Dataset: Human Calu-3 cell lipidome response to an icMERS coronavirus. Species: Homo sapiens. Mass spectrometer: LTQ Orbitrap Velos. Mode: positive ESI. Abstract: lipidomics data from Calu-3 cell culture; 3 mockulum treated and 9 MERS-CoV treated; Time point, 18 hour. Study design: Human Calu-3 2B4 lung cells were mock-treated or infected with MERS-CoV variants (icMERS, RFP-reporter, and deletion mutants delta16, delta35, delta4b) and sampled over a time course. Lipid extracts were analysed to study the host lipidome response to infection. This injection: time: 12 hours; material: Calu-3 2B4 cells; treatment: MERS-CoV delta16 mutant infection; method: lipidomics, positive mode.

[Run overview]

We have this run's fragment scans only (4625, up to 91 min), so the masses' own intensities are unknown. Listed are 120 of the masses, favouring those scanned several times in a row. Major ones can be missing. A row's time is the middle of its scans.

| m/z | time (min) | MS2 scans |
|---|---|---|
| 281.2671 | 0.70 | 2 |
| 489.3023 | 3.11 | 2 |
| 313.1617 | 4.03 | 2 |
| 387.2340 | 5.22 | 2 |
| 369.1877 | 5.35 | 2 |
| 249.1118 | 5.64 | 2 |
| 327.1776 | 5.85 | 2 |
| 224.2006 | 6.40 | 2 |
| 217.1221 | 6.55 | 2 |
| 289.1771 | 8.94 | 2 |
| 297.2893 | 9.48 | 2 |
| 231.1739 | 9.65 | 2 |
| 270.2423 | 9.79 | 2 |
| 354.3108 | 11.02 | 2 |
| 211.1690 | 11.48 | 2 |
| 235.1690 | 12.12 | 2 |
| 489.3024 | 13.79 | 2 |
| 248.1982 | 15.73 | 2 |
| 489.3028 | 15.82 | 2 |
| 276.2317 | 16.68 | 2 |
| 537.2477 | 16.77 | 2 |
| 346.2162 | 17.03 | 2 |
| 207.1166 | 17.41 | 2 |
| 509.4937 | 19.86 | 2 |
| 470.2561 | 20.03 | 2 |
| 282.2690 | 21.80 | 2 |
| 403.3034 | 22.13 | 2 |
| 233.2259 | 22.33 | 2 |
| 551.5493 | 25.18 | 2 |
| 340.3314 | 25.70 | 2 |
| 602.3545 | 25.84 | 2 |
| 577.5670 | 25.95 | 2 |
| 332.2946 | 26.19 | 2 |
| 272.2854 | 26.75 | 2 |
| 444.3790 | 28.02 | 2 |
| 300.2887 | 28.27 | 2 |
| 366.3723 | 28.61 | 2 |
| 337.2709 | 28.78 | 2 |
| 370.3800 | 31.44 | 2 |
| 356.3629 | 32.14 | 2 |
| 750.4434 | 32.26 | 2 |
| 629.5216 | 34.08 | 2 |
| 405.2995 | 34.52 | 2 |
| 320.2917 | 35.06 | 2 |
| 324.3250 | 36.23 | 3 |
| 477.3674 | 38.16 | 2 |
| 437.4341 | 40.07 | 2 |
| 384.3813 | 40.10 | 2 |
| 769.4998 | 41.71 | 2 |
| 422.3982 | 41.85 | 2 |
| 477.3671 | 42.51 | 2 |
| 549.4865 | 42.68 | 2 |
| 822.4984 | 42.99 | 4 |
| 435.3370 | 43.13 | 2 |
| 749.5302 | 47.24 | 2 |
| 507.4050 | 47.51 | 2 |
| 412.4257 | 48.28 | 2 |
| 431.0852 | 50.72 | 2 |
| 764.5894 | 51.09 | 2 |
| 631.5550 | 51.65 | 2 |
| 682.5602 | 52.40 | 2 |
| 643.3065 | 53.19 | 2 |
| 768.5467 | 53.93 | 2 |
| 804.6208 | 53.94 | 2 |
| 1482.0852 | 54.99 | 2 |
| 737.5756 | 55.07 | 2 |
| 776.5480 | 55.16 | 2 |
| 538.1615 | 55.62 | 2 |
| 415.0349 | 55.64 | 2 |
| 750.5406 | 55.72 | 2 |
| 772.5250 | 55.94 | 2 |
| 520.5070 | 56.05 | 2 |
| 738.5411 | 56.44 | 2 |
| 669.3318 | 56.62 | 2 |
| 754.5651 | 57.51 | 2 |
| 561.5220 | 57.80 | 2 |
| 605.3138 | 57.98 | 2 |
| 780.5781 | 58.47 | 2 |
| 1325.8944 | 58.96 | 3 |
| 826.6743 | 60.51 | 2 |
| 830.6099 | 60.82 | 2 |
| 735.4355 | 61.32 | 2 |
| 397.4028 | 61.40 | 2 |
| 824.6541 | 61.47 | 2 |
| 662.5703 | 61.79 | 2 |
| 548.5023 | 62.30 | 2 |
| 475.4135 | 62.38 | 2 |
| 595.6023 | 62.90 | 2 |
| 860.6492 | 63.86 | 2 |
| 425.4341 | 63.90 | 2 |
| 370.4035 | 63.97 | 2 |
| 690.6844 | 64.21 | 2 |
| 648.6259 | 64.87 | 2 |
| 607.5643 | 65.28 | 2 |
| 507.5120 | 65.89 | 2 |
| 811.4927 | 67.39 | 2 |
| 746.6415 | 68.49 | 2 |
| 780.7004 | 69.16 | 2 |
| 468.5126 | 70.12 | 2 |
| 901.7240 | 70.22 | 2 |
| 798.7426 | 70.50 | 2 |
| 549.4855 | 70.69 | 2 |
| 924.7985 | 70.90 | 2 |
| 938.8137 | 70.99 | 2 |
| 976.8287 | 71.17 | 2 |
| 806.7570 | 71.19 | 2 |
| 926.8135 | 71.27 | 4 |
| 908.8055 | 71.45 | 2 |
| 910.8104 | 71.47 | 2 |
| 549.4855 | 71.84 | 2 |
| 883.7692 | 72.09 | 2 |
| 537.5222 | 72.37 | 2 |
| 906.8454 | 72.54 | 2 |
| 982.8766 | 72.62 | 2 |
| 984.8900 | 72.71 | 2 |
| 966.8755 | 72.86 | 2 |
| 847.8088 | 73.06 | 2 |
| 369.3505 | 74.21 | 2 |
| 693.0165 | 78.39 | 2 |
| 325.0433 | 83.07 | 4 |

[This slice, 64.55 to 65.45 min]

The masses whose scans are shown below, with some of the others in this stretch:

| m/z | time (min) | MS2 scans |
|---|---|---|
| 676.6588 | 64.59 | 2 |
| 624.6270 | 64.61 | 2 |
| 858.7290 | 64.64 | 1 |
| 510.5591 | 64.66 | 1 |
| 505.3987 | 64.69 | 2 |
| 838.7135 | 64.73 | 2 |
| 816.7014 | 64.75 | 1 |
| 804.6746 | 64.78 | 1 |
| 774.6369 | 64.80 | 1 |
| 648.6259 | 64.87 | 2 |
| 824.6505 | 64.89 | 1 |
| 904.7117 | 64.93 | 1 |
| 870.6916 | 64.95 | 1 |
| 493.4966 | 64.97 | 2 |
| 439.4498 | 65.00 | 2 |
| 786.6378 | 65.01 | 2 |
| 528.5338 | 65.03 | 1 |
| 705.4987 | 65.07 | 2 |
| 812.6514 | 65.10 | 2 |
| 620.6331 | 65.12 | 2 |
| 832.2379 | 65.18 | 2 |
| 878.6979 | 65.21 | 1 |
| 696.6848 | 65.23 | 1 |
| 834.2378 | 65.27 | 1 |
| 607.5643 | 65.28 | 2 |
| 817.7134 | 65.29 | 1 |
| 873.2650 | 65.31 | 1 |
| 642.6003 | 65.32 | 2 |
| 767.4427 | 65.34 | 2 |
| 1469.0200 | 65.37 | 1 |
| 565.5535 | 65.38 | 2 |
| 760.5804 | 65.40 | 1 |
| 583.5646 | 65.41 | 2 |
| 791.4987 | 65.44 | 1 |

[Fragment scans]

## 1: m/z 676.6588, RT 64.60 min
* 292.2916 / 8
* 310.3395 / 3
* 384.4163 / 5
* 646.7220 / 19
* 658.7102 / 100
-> Reads as inorganic or metal-containing ion. A better scan would help confirm this.

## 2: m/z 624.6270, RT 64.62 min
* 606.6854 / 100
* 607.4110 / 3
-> Tentative composition C40H82NO3+. Some main peaks are unassigned, so the spectrum may be mixed.

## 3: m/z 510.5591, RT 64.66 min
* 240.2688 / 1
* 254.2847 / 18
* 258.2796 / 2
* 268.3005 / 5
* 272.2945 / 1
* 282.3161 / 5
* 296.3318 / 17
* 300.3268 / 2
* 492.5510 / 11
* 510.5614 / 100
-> Likely formula C34H71NO ([M+H]+, ion C34H72NO+). Class: Organonitrogen compounds.

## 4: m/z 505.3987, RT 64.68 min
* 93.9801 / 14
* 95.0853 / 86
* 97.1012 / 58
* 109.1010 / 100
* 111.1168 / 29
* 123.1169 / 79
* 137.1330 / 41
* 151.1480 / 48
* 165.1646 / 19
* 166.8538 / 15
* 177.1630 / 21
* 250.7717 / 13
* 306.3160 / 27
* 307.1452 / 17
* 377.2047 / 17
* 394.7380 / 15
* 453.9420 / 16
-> Tentative composition C30H53N2O4+. A better scan would help confirm this.

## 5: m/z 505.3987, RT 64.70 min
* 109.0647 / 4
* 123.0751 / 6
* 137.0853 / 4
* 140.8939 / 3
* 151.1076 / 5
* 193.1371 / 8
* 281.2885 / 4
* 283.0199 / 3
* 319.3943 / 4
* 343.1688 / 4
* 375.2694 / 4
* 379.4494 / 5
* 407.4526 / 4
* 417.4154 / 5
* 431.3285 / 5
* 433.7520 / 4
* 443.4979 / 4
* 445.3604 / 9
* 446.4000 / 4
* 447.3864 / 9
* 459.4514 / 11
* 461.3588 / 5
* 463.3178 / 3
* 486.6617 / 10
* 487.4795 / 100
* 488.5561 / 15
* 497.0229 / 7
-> Tentative composition C30H53N2O4+. A better scan would help confirm this.

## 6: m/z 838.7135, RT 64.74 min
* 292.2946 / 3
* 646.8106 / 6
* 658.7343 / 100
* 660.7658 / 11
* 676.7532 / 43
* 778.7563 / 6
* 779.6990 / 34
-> Likely formula C50H95NO8 ([M+H]+, ion C50H96NO8+). Class: Sphingolipids. A better scan would help confirm this.

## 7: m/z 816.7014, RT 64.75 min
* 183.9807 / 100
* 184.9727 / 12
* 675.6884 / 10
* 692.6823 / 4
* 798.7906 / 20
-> Tentative composition C47H96N2O6P+. What was isolated is the M+1 isotope of that ion.

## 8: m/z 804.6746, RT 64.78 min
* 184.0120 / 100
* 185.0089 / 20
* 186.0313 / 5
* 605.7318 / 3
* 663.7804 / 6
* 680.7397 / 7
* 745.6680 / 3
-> Tentative composition C46H93NO7P+. What was isolated is the M+2 isotope of that ion.

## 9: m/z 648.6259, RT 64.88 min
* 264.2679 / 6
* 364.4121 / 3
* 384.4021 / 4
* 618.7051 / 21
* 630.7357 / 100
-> Tentative composition C42H82NO3+. A better scan would help confirm this. Some main peaks are unassigned, so the spectrum may be mixed.

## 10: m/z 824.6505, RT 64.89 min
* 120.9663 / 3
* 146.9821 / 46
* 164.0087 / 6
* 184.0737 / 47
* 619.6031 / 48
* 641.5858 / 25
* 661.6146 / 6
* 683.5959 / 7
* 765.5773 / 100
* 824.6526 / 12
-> Tentative composition C46H92NNaO7P+. Class: Glycerophospholipids.

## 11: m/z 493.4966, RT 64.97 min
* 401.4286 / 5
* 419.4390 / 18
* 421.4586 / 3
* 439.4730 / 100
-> Ion formula C33H65O2+; adduct and structure open. This ion alone may not settle the call. Some main peaks are unassigned, so the spectrum may be mixed.

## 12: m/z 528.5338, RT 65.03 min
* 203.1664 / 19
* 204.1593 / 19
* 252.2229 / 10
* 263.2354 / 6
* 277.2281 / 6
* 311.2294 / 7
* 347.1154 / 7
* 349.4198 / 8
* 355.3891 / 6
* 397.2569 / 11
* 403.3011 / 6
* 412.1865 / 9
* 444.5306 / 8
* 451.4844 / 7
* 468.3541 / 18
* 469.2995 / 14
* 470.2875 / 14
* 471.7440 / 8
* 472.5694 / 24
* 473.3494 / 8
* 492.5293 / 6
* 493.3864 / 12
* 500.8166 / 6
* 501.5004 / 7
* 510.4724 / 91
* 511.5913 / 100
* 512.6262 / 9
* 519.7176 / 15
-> Tentative composition C33H70NO3+. A better scan would help confirm this.

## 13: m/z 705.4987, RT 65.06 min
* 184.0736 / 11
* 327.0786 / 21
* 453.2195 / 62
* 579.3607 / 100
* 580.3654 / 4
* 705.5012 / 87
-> Tentative composition C45H70O4P+. A better scan would help confirm this.
Chance of each structure for C45H69O4P [M+H]+: tris(4-nonylphenyl) phosphate, CCCCCCCCCc1ccc(OP(=O)(Oc2ccc(CCCCCCCCC)cc2)Oc2ccc(CCCCCCCCC)cc2)cc1: 0.05; tris(2-nonylphenyl) phosphate, CCCCCCCCCc1ccccc1OP(=O)(Oc1ccccc1CCCCCCCCC)Oc1ccccc1CCCCCCCCC: 0.05; not listed: 0.90

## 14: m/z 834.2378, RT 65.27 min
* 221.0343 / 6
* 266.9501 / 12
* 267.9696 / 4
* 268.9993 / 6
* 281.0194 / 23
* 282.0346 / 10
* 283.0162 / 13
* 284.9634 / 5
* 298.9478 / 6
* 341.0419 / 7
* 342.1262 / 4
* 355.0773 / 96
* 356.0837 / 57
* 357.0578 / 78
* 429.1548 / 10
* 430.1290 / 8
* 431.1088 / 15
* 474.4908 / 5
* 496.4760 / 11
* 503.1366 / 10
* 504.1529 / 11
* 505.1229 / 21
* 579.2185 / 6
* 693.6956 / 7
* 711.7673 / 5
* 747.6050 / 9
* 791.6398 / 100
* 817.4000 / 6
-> Reads as siloxane background ion. A better scan would help confirm this.

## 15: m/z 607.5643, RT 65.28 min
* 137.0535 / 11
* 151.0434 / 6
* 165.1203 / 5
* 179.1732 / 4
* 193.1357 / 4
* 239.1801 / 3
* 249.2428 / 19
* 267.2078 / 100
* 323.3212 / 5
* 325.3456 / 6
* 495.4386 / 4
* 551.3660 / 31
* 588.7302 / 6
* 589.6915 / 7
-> Ion formula C39H75O4+; adduct and structure open. A better scan would help confirm this.

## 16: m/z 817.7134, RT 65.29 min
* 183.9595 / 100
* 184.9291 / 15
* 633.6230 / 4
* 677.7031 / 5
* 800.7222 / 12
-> Tentative composition C47H98N2O6P+. A better scan would help confirm this. Some main peaks are unassigned, so the spectrum may be mixed.

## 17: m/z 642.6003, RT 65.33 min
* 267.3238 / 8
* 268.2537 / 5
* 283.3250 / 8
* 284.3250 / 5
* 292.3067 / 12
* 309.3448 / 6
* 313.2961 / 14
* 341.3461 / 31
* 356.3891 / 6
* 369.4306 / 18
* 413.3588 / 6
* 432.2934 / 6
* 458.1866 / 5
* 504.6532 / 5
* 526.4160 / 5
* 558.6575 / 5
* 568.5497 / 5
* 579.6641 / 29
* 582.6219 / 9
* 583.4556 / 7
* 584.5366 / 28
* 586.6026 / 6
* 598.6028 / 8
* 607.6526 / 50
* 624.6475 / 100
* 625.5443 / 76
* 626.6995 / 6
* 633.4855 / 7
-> Tentative composition C39H80NO5+.

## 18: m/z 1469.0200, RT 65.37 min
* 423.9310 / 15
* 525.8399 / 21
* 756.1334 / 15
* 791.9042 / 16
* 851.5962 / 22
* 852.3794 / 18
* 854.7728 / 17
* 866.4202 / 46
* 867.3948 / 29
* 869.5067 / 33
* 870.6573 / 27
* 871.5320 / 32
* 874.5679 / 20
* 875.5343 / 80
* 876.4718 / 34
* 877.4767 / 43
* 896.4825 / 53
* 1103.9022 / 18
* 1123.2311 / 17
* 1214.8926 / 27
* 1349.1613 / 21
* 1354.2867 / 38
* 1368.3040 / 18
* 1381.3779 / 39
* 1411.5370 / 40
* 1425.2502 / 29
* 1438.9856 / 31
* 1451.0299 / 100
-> Tentative composition C81H148NO17P2+. A better scan would help confirm this. Some main peaks are unassigned, so the spectrum may be mixed.

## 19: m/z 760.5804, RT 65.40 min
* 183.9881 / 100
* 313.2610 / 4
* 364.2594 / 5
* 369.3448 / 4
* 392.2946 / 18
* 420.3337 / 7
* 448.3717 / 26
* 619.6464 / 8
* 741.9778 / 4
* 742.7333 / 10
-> Tentative composition C42H83NO8P+. A better scan would help confirm this.

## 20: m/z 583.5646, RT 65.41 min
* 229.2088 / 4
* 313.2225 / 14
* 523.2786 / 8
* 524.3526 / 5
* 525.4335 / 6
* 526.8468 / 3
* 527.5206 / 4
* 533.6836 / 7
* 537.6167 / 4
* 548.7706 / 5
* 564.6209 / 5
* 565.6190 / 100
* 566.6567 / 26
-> Tentative composition C37H75O4+. A better scan would help confirm this.

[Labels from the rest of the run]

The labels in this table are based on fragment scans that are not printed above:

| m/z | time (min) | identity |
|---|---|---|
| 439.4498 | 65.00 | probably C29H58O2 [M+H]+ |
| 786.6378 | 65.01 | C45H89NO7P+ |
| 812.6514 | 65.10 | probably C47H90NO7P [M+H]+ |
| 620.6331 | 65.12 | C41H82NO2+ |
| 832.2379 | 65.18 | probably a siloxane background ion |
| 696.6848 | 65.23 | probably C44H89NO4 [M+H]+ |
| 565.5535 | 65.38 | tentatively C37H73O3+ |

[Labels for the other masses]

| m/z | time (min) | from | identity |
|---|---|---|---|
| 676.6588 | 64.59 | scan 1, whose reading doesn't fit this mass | unknown |
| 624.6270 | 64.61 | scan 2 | tentatively C40H82NO3+ (the spectrum may be mixed) |
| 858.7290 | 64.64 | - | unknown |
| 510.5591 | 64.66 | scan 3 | probably C34H71NO [M+H]+ |
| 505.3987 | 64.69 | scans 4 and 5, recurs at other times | tentatively C30H53N2O4+ (perhaps background, or a peak's tail) |
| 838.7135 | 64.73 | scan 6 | probably C50H95NO8 [M+H]+ |
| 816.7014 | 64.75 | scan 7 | perhaps an isotope peak of C47H96N2O6P+ |
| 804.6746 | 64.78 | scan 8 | perhaps an isotope peak of C46H93NO7P+ |
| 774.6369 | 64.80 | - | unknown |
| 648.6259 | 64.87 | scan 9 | tentatively C42H82NO3+ (the spectrum may be mixed) |
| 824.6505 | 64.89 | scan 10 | tentatively C46H92NNaO7P+ |
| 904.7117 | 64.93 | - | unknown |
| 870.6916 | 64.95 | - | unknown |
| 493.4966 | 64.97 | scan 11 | probably C33H65O2+ (the spectrum may be mixed) |
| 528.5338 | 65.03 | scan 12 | tentatively C33H70NO3+ |
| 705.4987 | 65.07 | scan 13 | tentatively C45H70O4P+ |
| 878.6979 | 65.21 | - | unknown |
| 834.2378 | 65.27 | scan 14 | probably a siloxane background ion |
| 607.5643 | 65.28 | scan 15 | probably C39H75O4+ |
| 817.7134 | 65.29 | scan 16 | tentatively C47H98N2O6P+ (the spectrum may be mixed) |
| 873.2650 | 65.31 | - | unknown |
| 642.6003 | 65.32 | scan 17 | tentatively C39H80NO5+ |
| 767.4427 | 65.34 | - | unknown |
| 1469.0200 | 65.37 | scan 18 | tentatively C81H148NO17P2+ (the spectrum may be mixed) |
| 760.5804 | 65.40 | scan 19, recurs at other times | tentatively C42H83NO8P+ (perhaps background, or a peak's tail) |
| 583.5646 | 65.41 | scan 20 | tentatively C37H75O4+ |
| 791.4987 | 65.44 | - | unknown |